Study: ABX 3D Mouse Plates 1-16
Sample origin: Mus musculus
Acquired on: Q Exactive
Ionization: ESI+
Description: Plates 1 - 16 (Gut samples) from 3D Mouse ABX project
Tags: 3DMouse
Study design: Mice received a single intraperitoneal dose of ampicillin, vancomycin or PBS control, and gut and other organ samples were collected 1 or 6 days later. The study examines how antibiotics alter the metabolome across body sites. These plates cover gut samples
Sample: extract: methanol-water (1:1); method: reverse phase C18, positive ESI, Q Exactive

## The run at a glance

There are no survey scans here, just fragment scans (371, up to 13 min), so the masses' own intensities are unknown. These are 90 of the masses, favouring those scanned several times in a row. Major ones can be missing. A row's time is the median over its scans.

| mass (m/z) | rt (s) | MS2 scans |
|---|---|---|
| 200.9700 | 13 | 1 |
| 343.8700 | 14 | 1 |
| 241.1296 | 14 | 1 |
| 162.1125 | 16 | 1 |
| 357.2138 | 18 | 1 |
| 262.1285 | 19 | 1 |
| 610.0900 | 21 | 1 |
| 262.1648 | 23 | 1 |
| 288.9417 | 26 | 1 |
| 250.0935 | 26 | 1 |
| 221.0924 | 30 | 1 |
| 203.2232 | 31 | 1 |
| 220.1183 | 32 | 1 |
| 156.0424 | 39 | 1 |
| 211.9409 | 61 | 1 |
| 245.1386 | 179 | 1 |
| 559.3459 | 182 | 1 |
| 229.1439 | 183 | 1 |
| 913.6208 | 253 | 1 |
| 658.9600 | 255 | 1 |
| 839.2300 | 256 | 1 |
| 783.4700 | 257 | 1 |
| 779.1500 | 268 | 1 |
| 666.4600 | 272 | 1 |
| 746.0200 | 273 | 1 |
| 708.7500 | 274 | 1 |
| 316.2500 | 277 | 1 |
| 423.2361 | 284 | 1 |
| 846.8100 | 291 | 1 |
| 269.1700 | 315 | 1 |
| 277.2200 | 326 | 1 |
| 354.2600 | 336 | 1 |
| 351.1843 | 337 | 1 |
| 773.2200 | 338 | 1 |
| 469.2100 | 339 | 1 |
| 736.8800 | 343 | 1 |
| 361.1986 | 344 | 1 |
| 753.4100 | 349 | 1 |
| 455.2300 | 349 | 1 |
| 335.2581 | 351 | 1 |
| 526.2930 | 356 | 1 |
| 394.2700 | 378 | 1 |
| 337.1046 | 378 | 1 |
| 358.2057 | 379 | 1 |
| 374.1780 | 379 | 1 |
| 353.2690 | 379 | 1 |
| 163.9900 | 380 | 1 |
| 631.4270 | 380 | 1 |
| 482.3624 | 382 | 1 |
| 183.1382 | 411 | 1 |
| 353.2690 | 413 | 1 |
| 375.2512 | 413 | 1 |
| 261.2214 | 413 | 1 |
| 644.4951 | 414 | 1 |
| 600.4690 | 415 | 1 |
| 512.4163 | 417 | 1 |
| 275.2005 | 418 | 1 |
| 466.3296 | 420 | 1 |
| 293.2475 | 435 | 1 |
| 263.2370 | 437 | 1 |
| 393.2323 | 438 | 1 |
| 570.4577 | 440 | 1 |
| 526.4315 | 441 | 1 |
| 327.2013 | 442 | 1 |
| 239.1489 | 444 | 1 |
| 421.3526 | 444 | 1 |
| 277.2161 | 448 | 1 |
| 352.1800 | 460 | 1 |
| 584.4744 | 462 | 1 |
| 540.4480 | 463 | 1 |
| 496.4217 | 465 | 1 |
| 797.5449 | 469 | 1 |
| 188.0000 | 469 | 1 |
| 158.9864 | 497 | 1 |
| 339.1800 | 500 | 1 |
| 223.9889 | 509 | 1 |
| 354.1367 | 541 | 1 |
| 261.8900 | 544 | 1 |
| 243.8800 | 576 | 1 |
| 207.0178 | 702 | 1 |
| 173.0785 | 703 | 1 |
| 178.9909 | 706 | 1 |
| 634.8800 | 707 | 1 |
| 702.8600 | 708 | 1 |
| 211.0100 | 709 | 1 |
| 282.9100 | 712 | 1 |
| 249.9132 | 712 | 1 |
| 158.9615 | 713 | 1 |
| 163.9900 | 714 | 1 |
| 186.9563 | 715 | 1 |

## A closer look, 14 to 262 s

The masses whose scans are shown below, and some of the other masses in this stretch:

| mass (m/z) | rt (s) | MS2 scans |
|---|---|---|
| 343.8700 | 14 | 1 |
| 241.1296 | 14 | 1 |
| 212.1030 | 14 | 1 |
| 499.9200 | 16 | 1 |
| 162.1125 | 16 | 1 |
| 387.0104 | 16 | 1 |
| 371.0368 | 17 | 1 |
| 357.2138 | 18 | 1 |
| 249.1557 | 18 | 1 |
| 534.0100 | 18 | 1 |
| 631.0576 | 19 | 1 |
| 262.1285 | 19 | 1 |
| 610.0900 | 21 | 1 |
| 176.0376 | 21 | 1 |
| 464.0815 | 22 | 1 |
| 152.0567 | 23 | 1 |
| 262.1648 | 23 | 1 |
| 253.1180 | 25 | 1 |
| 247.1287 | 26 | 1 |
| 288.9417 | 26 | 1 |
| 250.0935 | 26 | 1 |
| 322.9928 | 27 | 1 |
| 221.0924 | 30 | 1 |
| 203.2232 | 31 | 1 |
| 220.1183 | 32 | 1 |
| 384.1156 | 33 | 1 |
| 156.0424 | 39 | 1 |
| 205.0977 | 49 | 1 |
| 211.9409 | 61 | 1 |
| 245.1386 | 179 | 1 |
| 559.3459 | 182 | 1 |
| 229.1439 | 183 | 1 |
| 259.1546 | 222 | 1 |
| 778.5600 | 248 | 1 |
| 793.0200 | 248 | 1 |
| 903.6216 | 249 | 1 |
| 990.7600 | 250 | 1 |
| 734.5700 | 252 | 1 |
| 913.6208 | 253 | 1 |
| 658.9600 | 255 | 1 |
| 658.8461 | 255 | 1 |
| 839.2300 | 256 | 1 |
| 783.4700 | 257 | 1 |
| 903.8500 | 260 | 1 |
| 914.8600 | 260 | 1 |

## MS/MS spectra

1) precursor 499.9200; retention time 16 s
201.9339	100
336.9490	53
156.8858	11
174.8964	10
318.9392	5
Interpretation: Likely inorganic or metal-containing ion. Estimated probability 0.65.

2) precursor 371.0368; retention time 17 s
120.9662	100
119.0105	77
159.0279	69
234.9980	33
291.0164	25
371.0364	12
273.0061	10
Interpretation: Level 2: Inosine-5'-monophosphate | C10H13N4O8P | [M+Na]+ | O=P(O)(O)OCC1OC(n2cnc3c(O)ncnc32)C(O)C1O A positional isomer or stereoisomer could give the same spectrum. Belongs to Nucleosides, nucleotides, and analogues / Purine nucleotides.
Fragment ions:
  371.0364 = precursor
  159.0279 = C5H4N4NaO+
  119.0105 = C5H4NaO2+

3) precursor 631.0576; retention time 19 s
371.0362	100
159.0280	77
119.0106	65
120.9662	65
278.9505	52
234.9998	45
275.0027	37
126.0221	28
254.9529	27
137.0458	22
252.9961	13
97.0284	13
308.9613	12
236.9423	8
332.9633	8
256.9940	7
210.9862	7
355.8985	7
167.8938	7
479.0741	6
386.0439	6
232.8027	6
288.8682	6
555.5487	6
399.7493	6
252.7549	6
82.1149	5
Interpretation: Fragments with one fitting formula: 137.0458 C5H5N4O+, 97.0284 C5H5O2+. No formula scored well. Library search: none.

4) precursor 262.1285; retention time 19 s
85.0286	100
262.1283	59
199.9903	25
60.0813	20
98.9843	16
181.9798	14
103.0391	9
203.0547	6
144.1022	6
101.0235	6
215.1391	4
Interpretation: Level 3: CAR 4:1;O2 | C11H19NO6 | [M+H]+.
Fragment ions:
  262.1283 = precursor
  203.0547 = C8H11O6+ (C3H9N lost)
  144.1022 = C7H14NO2+
  103.0391 = C4H7O3+
  101.0235 = C4H5O3+
  85.0286 = C4H5O2+
  60.0813 = C3H10N+

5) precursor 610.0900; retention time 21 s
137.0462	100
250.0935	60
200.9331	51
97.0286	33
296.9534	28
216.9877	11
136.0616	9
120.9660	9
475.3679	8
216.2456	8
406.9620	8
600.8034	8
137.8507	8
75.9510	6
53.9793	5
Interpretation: Ion formula probably C17H27N5NaO14P2+. This ion alone may not settle the call. Estimated probability 0.60.
Fragment ions:
  216.9877 = C5H7NaO6P+
  137.0462 = C5H5N4O+
  97.0286 = C5H5O2+

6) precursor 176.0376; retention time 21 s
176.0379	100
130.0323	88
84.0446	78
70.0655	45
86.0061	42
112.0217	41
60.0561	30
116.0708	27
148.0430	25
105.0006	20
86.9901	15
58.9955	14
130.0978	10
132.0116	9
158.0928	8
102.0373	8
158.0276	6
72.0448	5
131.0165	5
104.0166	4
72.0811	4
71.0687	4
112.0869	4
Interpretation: Ion formula C6H10NO3S+; adduct and structure open. Estimated probability 0.99. Class: Carboxylic acids and derivatives.
Fragment ions:
  176.0379 = precursor
  158.0276 = C6H8NO2S+ (H2O lost)
  148.0430 = C5H10NO2S+ (CO lost)
  132.0116 = C4H6NO2S+ (C2H4O lost)
  131.0165 = C5H7O2S+ (CH3NO lost)
  130.0323 = C5H8NOS+ (CH2O2 lost)
  116.0708 = C5H10NO2+ (COS lost)
  112.0217 = C5H6NS+ (CH2O2 + H2O lost)
  105.0006 = C3H5O2S+ (C3H5NO lost)
  104.0166 = C3H6NOS+ (C3H4O2 lost)
  102.0373 = C4H8NS+ (C2H2O3 lost)
  86.9901 = C3H3OS+ (C3H7NO2 lost)
  86.0061 = C3H4NS+ (C3H6O3 lost)
  84.0446 = C4H6NO+ (C2H4O2S lost)
  72.0811 = C4H10N+
  72.0448 = C3H6NO+
  70.0655 = C4H8N+
  58.9955 = C2H3S+
Candidates, with the chance of each:
  2-acetyl-1,3-thiazolidine-4-carboxylic acid, CC(=O)C1NC(C(=O)O)CS1 as [M+H]+, p=0.13
  Lactoylcysteine, CC(O)C(=O)NC(CS)C(=O)O as [M+H-H2O]+, p=0.03
  none of these, p=0.84

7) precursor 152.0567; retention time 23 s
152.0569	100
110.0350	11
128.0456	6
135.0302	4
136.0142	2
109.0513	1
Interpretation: Ion formula C5H6N5O+; adduct and structure open. Estimated probability 1.00. Class: Imidazopyrimidines.
Fragment ions:
  152.0569 = precursor
  135.0302 = C5H3N4O+ (NH3 lost)
  110.0350 = C4H4N3O+ (CH2N2 lost)
  109.0513 = C4H5N4+ (HNCO lost)

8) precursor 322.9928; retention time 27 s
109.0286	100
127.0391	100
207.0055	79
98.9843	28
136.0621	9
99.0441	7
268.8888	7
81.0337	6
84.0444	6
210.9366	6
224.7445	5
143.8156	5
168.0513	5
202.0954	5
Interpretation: Ion formula C6H13O11P2+; adduct and structure open. Estimated probability 1.00. Class: Organooxygen compounds.
Fragment ions:
  127.0391 = C6H7O3+
  109.0286 = C6H5O2+
  99.0441 = C5H7O2+
  98.9843 = H4O4P+
  81.0337 = C5H5O+

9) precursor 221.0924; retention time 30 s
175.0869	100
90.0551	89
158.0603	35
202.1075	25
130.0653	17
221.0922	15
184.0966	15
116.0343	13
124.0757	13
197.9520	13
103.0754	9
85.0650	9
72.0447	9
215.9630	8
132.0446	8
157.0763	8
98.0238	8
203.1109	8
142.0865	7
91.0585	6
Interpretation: Ion formula probably C11H13N2O3+. Estimated probability 0.69.
Fragment ions:
  221.0922 = precursor
  175.0869 = C10H11N2O+ (CH2O2 lost)
  158.0603 = C10H8NO+ (CH5NO2 lost)
  157.0763 = C10H9N2+ (CH2O2 + H2O lost)
  132.0446 = C8H6NO+ (C3H7NO2 lost)
  130.0653 = C9H8N+ (C2H5NO3 lost)
  124.0757 = C7H10NO+ (C4H3NO2 lost)
  116.0343 = C4H6NO3+
  98.0238 = C4H4NO2+
  90.0551 = C3H8NO2+
  85.0650 = C5H9O+
  72.0447 = C3H6NO+
Candidates for C11H12N2O3 [M+H]+, with the chance of each:
  Oxindolylalanine, NC(CC1C(=O)Nc2ccccc21)C(=O)O, p=0.15
  none of these, p=0.85

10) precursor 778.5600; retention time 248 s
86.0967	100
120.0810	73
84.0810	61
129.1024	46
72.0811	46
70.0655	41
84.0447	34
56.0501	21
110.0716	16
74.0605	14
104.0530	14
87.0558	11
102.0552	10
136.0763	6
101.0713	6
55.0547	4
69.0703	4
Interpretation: Fragments with one fitting formula: 136.0763 C8H10NO+, 129.1024 C6H13N2O+, 120.0810 C8H10N+, 110.0716 C5H8N3+, 102.0552 C4H8NO2+, 101.0713 C4H9N2O+, 87.0558 C3H7N2O+, 86.0967 C5H12N+, 84.0810 C5H10N+, 84.0447 C4H6NO+, 74.0605 C3H8NO+, 72.0811 C4H10N+, 70.0655 C4H8N+, 56.0501 C3H6N+. No formula scored well. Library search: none.

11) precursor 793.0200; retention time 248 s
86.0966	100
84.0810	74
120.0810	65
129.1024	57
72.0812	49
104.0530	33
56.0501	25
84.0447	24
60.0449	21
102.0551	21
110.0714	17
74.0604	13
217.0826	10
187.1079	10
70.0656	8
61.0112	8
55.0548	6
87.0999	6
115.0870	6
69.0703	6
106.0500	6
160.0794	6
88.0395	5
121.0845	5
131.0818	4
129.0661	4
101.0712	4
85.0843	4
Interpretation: Fragments with one fitting formula: 129.1024 C6H13N2O+, 120.0810 C8H10N+, 115.0870 C5H11N2O+, 110.0714 C5H8N3+, 106.0500 C3H8NO3+, 102.0551 C4H8NO2+, 86.0966 C5H12N+, 84.0810 C5H10N+, 84.0447 C4H6NO+, 74.0604 C3H8NO+, 72.0812 C4H10N+, 70.0656 C4H8N+, 69.0703 C5H9+, 60.0449 C2H6NO+, 56.0501 C3H6N+, 55.0548 C4H7+. No formula scored well. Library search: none.

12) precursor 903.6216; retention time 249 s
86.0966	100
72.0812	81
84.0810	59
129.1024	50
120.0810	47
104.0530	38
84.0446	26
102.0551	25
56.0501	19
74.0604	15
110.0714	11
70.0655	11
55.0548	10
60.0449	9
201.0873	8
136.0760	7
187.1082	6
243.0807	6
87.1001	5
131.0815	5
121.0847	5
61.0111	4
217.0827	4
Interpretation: Fragments with one fitting formula: 136.0760 C8H10NO+, 129.1024 C6H13N2O+, 120.0810 C8H10N+, 110.0714 C5H8N3+, 102.0551 C4H8NO2+, 86.0966 C5H12N+, 84.0810 C5H10N+, 84.0446 C4H6NO+, 74.0604 C3H8NO+, 72.0812 C4H10N+, 70.0655 C4H8N+, 60.0449 C2H6NO+, 56.0501 C3H6N+, 55.0548 C4H7+. No formula scored well. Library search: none.

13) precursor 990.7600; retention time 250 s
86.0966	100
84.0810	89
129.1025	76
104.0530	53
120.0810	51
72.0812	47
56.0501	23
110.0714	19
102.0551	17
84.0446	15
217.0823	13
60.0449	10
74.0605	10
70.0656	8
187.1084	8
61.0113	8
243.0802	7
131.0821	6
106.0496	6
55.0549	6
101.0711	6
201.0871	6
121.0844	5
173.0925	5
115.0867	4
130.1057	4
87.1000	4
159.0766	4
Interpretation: Fragments with one fitting formula: 131.0821 C5H11N2O2+, 129.1025 C6H13N2O+, 120.0810 C8H10N+, 110.0714 C5H8N3+, 106.0496 C3H8NO3+, 102.0551 C4H8NO2+, 101.0711 C4H9N2O+, 86.0966 C5H12N+, 84.0810 C5H10N+, 84.0446 C4H6NO+, 74.0605 C3H8NO+, 72.0812 C4H10N+, 70.0656 C4H8N+, 60.0449 C2H6NO+, 56.0501 C3H6N+, 55.0549 C4H7+. No formula scored well. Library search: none.

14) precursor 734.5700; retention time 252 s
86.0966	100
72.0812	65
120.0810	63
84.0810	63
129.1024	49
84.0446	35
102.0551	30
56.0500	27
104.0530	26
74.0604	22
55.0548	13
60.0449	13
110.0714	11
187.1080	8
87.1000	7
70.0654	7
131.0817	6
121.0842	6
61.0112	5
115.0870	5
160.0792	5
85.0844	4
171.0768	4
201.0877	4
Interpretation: Fragments with one fitting formula: 131.0817 C5H11N2O2+, 129.1024 C6H13N2O+, 120.0810 C8H10N+, 110.0714 C5H8N3+, 102.0551 C4H8NO2+, 86.0966 C5H12N+, 84.0810 C5H10N+, 84.0446 C4H6NO+, 74.0604 C3H8NO+, 72.0812 C4H10N+, 70.0654 C4H8N+, 60.0449 C2H6NO+, 56.0500 C3H6N+, 55.0548 C4H7+. No formula scored well. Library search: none.

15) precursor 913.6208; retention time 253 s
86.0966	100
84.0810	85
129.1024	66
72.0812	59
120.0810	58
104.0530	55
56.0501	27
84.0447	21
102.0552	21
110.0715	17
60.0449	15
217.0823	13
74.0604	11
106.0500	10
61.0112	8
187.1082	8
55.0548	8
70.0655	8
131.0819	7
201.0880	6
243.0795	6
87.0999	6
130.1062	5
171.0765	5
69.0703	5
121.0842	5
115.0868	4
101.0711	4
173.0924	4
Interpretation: Fragments with one fitting formula: 131.0819 C5H11N2O2+, 129.1024 C6H13N2O+, 120.0810 C8H10N+, 110.0715 C5H8N3+, 106.0500 C3H8NO3+, 102.0552 C4H8NO2+, 86.0966 C5H12N+, 84.0810 C5H10N+, 84.0447 C4H6NO+, 74.0604 C3H8NO+, 72.0812 C4H10N+, 70.0655 C4H8N+, 60.0449 C2H6NO+, 56.0501 C3H6N+, 55.0548 C4H7+. No formula scored well. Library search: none.

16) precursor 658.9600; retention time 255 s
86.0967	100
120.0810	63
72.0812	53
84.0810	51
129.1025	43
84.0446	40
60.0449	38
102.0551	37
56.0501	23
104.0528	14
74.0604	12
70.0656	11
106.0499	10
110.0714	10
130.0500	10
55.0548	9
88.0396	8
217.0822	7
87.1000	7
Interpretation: Fragments with one fitting formula: 130.0500 C5H8NO3+, 129.1025 C6H13N2O+, 120.0810 C8H10N+, 110.0714 C5H8N3+, 106.0499 C3H8NO3+, 102.0551 C4H8NO2+, 88.0396 C3H6NO2+, 86.0967 C5H12N+, 84.0810 C5H10N+, 84.0446 C4H6NO+, 74.0604 C3H8NO+, 72.0812 C4H10N+, 70.0656 C4H8N+, 60.0449 C2H6NO+, 56.0501 C3H6N+, 55.0548 C4H7+. No formula scored well. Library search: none.

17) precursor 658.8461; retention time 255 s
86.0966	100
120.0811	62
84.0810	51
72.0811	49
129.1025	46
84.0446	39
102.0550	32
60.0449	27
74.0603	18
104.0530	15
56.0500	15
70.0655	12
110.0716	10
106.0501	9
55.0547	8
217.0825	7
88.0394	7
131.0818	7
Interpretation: Fragments with one fitting formula: 131.0818 C5H11N2O2+, 129.1025 C6H13N2O+, 120.0811 C8H10N+, 110.0716 C5H8N3+, 106.0501 C3H8NO3+, 102.0550 C4H8NO2+, 88.0394 C3H6NO2+, 86.0966 C5H12N+, 84.0810 C5H10N+, 84.0446 C4H6NO+, 74.0603 C3H8NO+, 72.0811 C4H10N+, 70.0655 C4H8N+, 60.0449 C2H6NO+, 56.0500 C3H6N+, 55.0547 C4H7+. No formula scored well. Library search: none.

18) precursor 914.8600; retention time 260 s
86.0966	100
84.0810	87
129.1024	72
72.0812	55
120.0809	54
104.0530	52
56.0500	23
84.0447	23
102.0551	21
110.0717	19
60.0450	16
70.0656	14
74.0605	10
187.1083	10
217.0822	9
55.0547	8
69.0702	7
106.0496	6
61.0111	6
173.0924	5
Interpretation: Fragments with one fitting formula: 173.0924 C7H13N2O3+, 129.1024 C6H13N2O+, 120.0809 C8H10N+, 110.0717 C5H8N3+, 106.0496 C3H8NO3+, 102.0551 C4H8NO2+, 86.0966 C5H12N+, 84.0810 C5H10N+, 84.0447 C4H6NO+, 74.0605 C3H8NO+, 72.0812 C4H10N+, 70.0656 C4H8N+, 69.0702 C5H9+, 60.0450 C2H6NO+, 56.0500 C3H6N+, 55.0547 C4H7+. No formula scored well. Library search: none.

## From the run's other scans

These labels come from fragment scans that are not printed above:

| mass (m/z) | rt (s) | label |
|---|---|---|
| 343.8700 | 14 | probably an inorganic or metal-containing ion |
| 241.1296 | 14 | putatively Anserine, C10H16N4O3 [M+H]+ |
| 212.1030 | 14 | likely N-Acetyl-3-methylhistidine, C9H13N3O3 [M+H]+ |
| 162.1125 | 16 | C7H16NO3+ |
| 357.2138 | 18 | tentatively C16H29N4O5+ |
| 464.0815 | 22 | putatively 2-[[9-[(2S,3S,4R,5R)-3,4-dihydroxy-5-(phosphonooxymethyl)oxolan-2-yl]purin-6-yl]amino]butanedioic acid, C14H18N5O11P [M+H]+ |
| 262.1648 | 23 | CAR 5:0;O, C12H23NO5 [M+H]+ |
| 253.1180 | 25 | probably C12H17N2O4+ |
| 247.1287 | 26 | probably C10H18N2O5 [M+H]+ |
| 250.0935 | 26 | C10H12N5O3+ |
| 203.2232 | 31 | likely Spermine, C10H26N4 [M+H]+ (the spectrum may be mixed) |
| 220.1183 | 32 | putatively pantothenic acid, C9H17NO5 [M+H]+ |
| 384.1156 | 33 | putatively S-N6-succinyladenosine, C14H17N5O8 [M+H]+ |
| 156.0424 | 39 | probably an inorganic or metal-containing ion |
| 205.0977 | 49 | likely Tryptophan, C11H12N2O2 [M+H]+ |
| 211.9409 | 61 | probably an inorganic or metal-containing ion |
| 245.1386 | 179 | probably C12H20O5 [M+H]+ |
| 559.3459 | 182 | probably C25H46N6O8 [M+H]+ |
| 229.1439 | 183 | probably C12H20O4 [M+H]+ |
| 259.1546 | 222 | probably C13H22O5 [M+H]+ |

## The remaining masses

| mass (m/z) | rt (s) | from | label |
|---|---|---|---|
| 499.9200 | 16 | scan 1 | probably an inorganic or metal-containing ion |
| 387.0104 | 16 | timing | probably [M+K]+ of the molecule that gives 371.0368 (putatively Inosine-5'-monophosphate) |
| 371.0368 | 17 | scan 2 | putatively Inosine-5'-monophosphate, C10H13N4O8P [M+Na]+ |
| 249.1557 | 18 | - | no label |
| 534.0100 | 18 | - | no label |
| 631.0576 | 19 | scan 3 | no label |
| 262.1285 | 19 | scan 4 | CAR 4:1;O2, C11H19NO6 [M+H]+ |
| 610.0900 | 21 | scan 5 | tentatively C17H27N5NaO14P2+ |
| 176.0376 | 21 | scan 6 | C6H10NO3S+ |
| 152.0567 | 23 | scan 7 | C5H6N5O+ |
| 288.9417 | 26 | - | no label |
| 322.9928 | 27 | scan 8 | C6H13O11P2+ |
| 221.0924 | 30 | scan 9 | tentatively C11H13N2O3+ |
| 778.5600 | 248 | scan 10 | no label |
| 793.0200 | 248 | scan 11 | no label |
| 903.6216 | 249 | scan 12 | no label |
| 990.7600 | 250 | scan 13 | no label |
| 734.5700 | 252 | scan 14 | no label |
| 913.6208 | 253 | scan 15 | no label |
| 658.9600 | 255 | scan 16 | no label |
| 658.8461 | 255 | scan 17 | no label |
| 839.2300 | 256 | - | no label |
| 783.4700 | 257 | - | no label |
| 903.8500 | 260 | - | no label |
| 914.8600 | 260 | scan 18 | no label |

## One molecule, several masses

- At 17 s, 2 masses probably come from one molecule, putatively Inosine-5'-monophosphate (C10H13N4O8P): 371.0368 [M+Na]+ and 387.0104 [M+K]+.